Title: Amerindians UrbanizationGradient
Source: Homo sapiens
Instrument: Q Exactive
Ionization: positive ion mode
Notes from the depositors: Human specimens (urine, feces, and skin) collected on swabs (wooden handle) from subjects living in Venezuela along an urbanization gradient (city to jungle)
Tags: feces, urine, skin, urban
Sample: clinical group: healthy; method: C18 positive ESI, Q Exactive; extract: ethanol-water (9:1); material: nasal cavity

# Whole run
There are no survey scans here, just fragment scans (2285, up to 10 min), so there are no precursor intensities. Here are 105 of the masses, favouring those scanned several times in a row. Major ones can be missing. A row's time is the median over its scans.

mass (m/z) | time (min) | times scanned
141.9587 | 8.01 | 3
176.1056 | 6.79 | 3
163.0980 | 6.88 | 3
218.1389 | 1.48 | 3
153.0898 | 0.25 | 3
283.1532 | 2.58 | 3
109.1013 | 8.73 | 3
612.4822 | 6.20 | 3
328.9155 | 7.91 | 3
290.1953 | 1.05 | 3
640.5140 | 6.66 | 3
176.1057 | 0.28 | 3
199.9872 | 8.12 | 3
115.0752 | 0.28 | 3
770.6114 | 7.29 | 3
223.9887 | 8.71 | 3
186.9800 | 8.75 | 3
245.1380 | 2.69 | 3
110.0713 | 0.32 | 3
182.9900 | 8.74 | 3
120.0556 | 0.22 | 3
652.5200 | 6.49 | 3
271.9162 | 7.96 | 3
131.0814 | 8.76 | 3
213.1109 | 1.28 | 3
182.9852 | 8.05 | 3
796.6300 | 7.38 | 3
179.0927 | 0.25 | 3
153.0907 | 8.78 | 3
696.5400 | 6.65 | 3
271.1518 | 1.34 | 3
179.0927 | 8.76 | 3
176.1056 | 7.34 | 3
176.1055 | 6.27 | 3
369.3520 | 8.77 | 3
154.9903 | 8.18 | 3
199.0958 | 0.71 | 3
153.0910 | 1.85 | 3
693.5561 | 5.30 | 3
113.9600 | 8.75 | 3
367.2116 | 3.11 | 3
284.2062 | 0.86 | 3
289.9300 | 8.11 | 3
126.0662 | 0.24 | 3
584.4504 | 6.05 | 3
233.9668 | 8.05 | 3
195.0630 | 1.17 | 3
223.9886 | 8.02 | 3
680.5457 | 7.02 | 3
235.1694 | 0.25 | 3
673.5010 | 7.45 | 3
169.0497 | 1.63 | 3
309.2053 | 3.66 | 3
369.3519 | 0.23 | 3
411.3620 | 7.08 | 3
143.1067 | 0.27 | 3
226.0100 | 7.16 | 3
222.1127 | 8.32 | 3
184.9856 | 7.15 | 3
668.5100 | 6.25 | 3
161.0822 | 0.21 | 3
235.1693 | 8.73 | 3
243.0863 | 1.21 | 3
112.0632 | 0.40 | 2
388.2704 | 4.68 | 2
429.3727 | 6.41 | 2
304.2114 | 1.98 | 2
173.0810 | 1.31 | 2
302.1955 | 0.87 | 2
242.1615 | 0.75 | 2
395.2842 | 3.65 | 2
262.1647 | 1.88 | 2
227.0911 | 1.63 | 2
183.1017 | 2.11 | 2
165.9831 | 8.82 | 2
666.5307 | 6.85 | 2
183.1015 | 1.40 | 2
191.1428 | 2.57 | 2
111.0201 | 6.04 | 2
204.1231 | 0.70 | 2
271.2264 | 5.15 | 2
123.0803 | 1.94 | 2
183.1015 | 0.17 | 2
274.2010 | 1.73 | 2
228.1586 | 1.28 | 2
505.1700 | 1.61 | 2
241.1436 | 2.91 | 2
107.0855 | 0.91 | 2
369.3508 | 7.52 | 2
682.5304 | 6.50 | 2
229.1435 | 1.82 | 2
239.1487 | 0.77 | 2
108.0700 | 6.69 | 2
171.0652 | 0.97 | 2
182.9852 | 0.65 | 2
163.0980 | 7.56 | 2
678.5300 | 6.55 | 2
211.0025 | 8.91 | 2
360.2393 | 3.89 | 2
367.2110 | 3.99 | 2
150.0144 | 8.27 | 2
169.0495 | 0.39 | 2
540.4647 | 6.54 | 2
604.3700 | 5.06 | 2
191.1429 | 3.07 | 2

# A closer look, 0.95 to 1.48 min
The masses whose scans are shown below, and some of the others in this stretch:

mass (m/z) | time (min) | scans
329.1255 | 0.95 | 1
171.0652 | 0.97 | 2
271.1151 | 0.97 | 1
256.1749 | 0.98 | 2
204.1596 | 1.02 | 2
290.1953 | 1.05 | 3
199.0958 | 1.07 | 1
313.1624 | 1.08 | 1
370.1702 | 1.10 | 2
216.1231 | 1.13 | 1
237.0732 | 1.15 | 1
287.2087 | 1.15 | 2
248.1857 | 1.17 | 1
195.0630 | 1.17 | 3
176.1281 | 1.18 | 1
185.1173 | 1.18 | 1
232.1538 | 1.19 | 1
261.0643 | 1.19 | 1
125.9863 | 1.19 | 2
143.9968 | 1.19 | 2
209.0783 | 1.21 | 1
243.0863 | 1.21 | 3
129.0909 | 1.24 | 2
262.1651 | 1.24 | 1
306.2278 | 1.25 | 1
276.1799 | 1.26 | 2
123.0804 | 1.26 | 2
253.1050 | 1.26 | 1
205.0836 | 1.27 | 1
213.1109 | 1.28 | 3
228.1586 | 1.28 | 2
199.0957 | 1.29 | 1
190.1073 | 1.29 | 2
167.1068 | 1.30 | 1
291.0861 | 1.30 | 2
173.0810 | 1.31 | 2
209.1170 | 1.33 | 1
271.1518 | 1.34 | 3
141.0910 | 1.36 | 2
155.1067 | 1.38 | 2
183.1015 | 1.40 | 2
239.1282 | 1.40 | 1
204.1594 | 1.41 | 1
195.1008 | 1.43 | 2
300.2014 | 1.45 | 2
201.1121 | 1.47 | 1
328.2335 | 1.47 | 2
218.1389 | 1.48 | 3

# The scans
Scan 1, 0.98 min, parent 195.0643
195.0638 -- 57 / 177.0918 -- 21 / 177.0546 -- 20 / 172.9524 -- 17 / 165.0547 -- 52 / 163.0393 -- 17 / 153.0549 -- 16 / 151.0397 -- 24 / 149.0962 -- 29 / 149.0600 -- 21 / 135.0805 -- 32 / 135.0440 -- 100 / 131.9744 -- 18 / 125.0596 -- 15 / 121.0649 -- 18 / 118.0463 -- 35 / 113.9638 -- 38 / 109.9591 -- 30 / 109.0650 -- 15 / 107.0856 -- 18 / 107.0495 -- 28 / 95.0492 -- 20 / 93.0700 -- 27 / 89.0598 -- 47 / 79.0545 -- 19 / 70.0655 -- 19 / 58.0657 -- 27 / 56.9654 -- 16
Precursor loses H2O to 177.0546, CH2O to 165.0547, CH2O2 to 149.0600, C2H4O2 to 135.0440. Small ions: 107.0856 C8H11+, 93.0700 C7H9+, 89.0598 C4H9O2+, 79.0545 C6H7+, 58.0657 C3H8N+.

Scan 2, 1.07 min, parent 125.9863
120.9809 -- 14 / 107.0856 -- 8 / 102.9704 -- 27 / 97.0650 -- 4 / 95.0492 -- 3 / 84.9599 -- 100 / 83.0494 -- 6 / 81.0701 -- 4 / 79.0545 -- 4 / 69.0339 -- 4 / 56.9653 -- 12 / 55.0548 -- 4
Probably not a sample metabolite as such: calcium adduct ion, CaC3H4NO2+.

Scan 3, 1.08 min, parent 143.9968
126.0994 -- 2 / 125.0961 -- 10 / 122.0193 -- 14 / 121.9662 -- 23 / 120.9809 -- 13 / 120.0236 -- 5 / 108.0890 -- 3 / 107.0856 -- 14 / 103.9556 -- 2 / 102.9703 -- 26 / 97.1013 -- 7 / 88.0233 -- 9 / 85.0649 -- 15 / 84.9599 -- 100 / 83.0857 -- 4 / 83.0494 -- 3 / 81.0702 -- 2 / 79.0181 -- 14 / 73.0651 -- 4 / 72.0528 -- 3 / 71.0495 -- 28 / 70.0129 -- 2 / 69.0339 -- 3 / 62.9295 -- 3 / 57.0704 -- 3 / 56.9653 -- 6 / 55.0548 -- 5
Small ions: 79.0181 C5H3O+.

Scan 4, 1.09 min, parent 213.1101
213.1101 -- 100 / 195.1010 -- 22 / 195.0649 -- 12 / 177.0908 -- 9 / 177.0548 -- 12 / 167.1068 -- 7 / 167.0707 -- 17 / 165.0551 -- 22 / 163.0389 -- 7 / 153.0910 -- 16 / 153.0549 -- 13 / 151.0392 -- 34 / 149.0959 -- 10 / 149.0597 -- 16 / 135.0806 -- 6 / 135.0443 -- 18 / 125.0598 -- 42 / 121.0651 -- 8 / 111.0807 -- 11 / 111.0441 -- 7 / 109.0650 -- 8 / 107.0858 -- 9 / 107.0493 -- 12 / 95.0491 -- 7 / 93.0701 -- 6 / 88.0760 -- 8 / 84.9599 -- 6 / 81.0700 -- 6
Best ion formula, uncertain: C9H18NaO4+. The call may need more than this one scan.

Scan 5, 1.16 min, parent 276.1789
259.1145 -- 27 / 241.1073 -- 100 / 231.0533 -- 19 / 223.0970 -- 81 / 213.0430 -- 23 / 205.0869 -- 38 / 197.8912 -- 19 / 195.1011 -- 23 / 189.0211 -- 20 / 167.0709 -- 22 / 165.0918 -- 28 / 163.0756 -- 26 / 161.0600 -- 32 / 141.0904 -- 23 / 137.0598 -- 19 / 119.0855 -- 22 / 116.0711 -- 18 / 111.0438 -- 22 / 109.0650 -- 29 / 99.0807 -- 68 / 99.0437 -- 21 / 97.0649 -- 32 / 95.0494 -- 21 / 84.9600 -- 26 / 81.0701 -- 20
The ion is C13H26NO5+. A better scan would help confirm this.

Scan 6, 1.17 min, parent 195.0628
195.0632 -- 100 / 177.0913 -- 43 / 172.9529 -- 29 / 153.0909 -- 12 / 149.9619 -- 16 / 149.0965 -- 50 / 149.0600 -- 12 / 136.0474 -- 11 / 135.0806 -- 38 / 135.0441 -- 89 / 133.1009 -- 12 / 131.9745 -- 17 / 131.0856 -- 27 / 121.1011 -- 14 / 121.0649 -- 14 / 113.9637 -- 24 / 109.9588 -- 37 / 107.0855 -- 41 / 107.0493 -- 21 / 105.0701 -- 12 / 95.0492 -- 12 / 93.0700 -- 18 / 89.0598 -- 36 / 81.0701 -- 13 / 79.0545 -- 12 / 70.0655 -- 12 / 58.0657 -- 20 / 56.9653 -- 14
Small ions: 93.0700 C7H9+, 89.0598 C4H9O2+, 81.0701 C6H9+, 79.0545 C6H7+, 58.0657 C3H8N+.

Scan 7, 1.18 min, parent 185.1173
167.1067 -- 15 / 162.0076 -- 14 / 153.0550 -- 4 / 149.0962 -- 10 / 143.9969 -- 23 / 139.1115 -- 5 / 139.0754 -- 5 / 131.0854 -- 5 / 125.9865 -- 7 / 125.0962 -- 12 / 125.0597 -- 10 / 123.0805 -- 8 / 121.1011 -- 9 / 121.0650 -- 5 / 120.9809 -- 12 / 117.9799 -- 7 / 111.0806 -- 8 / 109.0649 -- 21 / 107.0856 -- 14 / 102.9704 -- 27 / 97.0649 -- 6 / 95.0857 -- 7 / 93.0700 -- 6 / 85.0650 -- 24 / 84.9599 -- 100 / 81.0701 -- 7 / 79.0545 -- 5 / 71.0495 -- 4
Likely formula C10H16O3 ([M+H]+, ion C10H17O3+). Some main peaks are unassigned, so the spectrum may be mixed.

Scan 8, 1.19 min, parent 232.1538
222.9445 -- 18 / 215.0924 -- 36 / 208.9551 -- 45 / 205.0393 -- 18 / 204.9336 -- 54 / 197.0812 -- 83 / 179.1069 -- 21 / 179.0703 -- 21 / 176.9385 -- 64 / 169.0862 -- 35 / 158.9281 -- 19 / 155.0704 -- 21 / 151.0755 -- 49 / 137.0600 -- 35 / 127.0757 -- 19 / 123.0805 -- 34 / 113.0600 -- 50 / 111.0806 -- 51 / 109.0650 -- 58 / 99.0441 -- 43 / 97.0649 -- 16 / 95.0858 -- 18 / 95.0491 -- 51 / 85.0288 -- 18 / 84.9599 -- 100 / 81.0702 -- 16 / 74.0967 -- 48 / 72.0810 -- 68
The ion is C11H22NO4+.
Peak assignments: 179.1069 C11H15O2+ loss of 2 H2O + NH3; 169.0862 C9H13O3+; 155.0704 C8H11O3+; 151.0755 C9H11O2+; 137.0600 C8H9O2+; 127.0757 C7H11O2+; 113.0600 C6H9O2+; 111.0806 C7H11O+; 109.0650 C7H9O+; 99.0441 C5H7O2+; 97.0649 C6H9O+; 95.0858 C7H11+; 95.0491 C6H7O+; 85.0288 C4H5O2+; 81.0702 C6H9+

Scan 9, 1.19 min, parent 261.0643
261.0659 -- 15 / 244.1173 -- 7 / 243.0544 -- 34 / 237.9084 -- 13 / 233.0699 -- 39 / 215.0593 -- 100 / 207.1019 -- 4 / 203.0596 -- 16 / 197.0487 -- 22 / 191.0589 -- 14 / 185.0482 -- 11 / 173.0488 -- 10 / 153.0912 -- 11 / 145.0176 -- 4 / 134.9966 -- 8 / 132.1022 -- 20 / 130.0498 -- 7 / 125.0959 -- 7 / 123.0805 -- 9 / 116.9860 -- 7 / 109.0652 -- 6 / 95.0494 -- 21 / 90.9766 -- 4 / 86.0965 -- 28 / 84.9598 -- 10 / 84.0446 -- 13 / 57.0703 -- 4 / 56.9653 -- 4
Reads as metal adduct ion.

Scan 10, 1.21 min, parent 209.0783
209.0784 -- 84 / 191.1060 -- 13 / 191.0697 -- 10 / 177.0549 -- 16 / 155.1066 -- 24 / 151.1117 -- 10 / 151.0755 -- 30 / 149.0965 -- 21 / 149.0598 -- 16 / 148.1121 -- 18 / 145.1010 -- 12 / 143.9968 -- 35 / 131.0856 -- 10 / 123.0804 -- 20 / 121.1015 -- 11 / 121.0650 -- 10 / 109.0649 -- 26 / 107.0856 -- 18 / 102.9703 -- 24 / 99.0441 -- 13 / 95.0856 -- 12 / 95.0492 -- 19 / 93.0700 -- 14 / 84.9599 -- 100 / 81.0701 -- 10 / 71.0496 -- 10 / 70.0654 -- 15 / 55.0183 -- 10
Small ions: 107.0856 C8H11+, 95.0856 C7H11+, 93.0700 C7H9+, 81.0701 C6H9+, 71.0496 C4H7O+, 70.0654 C4H8N+, 55.0183 C3H3O+.

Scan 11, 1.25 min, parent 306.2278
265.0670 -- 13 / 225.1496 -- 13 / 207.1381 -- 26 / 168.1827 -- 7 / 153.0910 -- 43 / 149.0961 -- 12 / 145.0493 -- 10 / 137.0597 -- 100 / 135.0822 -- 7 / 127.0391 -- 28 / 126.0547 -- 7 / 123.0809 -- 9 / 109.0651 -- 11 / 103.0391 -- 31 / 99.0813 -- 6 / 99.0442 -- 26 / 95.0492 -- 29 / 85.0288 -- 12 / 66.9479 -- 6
Best ion formula, uncertain: C15H32NO5+. A better scan would help confirm this.
Peak assignments: 225.1496 C13H21O3+; 207.1381 C13H19O2+; 153.0910 C9H13O2+; 145.0493 C6H9O4+; 137.0597 C8H9O2+; 127.0391 C6H7O3+; 109.0651 C7H9O+; 103.0391 C4H7O3+; 99.0813 C6H11O+; 99.0442 C5H7O2+; 95.0492 C6H7O+; 85.0288 C4H5O2+

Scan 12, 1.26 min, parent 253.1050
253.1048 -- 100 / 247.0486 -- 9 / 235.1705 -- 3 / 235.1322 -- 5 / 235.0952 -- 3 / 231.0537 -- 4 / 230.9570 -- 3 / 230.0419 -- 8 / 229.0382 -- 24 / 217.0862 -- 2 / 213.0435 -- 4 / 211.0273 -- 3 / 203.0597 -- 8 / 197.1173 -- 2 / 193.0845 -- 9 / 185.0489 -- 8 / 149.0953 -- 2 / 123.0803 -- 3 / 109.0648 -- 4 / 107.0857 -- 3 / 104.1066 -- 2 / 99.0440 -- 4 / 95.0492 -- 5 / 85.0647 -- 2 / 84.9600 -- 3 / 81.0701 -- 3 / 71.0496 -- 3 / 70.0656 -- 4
Precursor loses H2O to 235.0952, C2H4O2 to 193.0845. Small ions: 107.0857 C8H11+, 104.1066 C5H14NO+, 81.0701 C6H9+, 71.0496 C4H7O+, 70.0656 C4H8N+.

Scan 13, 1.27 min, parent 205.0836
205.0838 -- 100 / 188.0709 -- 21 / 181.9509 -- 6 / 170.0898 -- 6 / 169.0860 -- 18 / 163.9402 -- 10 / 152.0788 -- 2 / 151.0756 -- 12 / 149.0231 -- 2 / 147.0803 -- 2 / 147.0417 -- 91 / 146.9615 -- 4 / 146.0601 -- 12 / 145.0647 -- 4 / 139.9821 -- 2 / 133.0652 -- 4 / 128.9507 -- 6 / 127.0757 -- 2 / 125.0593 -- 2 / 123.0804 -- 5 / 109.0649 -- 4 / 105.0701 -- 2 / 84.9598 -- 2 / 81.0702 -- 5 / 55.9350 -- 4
Best ion formula, uncertain: C10H14NaO3+.
Peak assignments: 205.0838 precursor; 169.0860 C9H13O3+ loss of CHNa; 151.0756 C9H11O2+ loss of CH3NaO; 147.0417 C7H8NaO2+ loss of C3H6O; 145.0647 C10H9O+; 109.0649 C7H9O+ loss of C3H5NaO2; 81.0702 C6H9+

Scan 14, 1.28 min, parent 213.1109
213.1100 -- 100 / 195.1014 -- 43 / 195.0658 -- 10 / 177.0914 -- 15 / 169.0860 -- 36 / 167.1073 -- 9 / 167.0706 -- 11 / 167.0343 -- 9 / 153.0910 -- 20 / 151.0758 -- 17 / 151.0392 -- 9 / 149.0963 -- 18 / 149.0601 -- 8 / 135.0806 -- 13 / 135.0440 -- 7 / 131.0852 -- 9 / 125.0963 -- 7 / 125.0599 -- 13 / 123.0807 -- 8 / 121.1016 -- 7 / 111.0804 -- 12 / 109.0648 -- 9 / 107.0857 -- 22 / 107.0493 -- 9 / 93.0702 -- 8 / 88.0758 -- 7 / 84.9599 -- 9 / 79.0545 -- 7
Precursor loses H2O to 195.1014, C2H4O2 to 153.0910. Small ions: 107.0857 C8H11+, 93.0702 C7H9+, 88.0758 C4H10NO+, 79.0545 C6H7+.

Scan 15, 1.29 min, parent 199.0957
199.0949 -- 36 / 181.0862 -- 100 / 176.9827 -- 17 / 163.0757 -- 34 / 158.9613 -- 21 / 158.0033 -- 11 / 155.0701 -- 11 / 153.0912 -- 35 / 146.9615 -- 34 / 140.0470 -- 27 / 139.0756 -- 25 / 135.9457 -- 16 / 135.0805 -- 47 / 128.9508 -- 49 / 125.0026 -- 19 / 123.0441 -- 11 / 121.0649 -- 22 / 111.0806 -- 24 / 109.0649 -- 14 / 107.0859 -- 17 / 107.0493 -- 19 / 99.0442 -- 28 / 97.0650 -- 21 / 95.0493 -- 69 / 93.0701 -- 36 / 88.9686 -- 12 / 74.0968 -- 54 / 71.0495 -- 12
Likely formula C10H14O4 ([M+H]+, ion C10H15O4+). A better scan would help confirm this.
Ranked candidates for C10H14O4 [M+H]+: 0.21 1-(2-methyl-5-oxooxolan-2-yl)pentane-1,4-dione, CC(=O)CCC(=O)C1(C)CCC(=O)O1; 0.79 something else
Peak assignments: 199.0949 precursor; 181.0862 C10H13O3+ loss of H2O; 163.0757 C10H11O2+ loss of 2 H2O; 155.0701 C8H11O3+ loss of C2H4O; 153.0912 C9H13O2+ loss of CH2O2; 140.0470 C7H8O3+•; 139.0756 C8H11O2+ loss of C2H4O2; 123.0441 C7H7O2+ loss of C3H8O2; 121.0649 C8H9O+ loss of C2H6O3; 111.0806 C7H11O+ loss of C3H4O3; 109.0649 C7H9O+ loss of C3H6O3; 107.0859 C8H11+ loss of C2H4O4; 107.0493 C7H7O+ loss of C3H8O3; 99.0442 C5H7O2+; 97.0650 C6H9O+; 95.0493 C6H7O+; 93.0701 C7H9+; 71.0495 C4H7O+

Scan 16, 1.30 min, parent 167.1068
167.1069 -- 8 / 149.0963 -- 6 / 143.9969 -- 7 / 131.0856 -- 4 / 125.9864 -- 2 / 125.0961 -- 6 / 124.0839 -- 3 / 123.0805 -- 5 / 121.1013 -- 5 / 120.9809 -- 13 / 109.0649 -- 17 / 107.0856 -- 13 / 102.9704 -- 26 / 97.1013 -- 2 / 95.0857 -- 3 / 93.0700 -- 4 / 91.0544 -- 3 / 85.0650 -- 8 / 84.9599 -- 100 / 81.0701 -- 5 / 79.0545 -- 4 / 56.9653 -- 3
Likely formula C10H14O2 ([M+H]+, ion C10H15O2+). Some main peaks are unassigned, so the spectrum may be mixed.

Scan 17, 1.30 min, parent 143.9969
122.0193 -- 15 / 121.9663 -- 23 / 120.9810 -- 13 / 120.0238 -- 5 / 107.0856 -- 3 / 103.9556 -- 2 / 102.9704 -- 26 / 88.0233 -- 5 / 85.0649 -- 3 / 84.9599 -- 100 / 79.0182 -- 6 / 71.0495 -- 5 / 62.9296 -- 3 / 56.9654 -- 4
Reads as inorganic or metal-containing ion.

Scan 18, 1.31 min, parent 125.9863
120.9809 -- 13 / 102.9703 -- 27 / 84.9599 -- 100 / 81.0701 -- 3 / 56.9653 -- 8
Probably not a sample metabolite as such: calcium adduct ion, CaC3H4NO2+.

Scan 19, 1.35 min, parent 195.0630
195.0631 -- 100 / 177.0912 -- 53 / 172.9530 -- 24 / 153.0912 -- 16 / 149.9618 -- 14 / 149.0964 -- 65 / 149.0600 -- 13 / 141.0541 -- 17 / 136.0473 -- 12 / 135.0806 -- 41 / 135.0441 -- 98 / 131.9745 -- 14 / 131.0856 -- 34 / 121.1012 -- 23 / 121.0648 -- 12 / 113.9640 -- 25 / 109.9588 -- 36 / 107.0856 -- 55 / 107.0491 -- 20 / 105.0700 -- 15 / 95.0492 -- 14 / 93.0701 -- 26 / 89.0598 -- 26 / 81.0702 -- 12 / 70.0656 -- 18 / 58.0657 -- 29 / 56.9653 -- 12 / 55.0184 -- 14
Small ions: 93.0701 C7H9+, 89.0598 C4H9O2+, 81.0702 C6H9+, 58.0657 C3H8N+, 55.0184 C3H3O+.

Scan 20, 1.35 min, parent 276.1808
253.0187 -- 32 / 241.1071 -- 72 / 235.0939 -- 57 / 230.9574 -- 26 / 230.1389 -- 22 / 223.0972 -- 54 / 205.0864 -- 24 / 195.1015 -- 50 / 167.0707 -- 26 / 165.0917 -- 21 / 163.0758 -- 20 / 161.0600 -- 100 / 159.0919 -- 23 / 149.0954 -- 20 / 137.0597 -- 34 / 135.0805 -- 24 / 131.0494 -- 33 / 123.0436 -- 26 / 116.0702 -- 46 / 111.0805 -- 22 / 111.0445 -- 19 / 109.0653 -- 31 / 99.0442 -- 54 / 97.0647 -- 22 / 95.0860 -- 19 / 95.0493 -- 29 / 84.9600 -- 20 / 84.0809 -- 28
Likely formula C13H25NO5 ([M+H]+, ion C13H26NO5+). A better scan would help confirm this.
Peak assignments: 230.1389 C11H20NO4+ loss of C2H6O; 195.1015 C11H15O3+; 165.0917 C10H13O2+; 163.0758 C10H11O2+; 137.0597 C8H9O2+; 131.0494 C9H7O+; 123.0436 C7H7O2+; 116.0702 C5H10NO2+; 111.0805 C7H11O+; 111.0445 C6H7O2+; 109.0653 C7H9O+; 99.0442 C5H7O2+; 97.0647 C6H9O+; 95.0860 C7H11+; 95.0493 C6H7O+; 84.0809 C5H10N+

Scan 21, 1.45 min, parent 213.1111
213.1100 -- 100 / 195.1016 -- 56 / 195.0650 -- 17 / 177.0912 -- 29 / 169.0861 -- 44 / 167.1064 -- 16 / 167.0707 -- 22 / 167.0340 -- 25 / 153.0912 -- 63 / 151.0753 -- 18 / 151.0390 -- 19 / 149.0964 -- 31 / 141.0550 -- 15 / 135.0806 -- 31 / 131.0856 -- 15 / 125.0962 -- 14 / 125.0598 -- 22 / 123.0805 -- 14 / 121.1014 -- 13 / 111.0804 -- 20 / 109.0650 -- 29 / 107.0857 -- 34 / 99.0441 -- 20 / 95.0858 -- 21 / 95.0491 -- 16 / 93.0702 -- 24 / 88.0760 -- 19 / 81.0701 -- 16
Precursor loses H2O to 195.1016, 2 H2O to 177.0912, CH2O2 to 167.1064, C2H4O2 to 153.0912. Small ions: 107.0857 C8H11+, 95.0858 C7H11+, 93.0702 C7H9+, 88.0760 C4H10NO+, 81.0701 C6H9+.

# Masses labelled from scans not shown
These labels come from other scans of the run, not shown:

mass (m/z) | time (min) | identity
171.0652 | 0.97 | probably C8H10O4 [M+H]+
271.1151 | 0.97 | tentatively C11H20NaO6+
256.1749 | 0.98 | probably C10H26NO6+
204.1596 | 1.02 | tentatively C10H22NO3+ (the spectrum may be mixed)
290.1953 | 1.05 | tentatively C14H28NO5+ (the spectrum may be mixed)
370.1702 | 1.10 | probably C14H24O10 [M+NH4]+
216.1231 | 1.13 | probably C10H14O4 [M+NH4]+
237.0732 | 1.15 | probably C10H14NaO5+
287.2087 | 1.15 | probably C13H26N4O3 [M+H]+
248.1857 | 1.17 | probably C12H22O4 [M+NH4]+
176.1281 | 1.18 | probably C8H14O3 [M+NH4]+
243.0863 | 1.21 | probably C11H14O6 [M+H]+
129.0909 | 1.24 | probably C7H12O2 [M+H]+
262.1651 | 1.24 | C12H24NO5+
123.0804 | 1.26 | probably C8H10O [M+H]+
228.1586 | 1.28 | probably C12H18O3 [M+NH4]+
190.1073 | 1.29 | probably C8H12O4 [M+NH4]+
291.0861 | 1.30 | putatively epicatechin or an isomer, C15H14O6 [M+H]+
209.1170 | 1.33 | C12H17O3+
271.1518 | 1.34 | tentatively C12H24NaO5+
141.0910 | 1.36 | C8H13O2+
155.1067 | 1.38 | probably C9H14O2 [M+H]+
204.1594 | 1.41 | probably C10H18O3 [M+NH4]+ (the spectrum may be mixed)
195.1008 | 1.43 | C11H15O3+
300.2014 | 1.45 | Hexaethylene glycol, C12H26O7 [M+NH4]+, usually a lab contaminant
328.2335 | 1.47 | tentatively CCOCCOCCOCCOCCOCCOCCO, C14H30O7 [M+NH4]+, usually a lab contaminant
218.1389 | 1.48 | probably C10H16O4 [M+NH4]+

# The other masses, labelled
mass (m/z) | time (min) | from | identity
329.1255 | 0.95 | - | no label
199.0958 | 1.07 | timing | probably [M+H]+ of the molecule that gives 216.1231 (C10H14O4)
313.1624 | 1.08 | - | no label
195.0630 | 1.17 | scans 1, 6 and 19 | no label
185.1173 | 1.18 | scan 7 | probably C10H16O3 [M+H]+ (the spectrum may be mixed)
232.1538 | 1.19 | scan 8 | C11H22NO4+
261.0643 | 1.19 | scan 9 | probably a metal adduct ion
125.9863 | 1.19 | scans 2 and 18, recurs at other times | probably a calcium adduct ion (perhaps background, or a peak's tail)
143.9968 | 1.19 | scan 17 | probably an inorganic or metal-containing ion
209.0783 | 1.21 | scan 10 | no label
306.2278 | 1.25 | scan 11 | tentatively C15H32NO5+
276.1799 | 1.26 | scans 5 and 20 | probably C13H25NO5 [M+H]+
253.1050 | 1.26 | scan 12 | no label
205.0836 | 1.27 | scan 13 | tentatively C10H14NaO3+
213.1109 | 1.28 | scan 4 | tentatively C9H18NaO4+
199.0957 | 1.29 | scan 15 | probably C10H14O4 [M+H]+
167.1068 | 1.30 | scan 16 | probably C10H14O2 [M+H]+ (the spectrum may be mixed)
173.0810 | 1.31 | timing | probably [M+H]+ of the molecule that gives 190.1073 (C8H12O4)
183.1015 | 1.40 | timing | probably [M+H-H2O]+ of the molecule that gives 218.1389 (C10H16O4)
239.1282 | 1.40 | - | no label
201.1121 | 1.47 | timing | probably [M+H]+ of the molecule that gives 218.1389 (C10H16O4)

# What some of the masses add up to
- At 1.13 min, 2 masses probably come from one molecule, C10H14O4: 216.1231 [M+NH4]+ and 199.0958 [M+H]+.
- At 1.29 min, 2 masses probably come from one molecule, C8H12O4: 190.1073 [M+NH4]+ and 173.0810 [M+H]+.
- At 1.48 min, 3 masses probably come from one molecule, C10H16O4: 218.1389 [M+NH4]+, 201.1121 [M+H]+ and 183.1015 [M+H-H2O]+.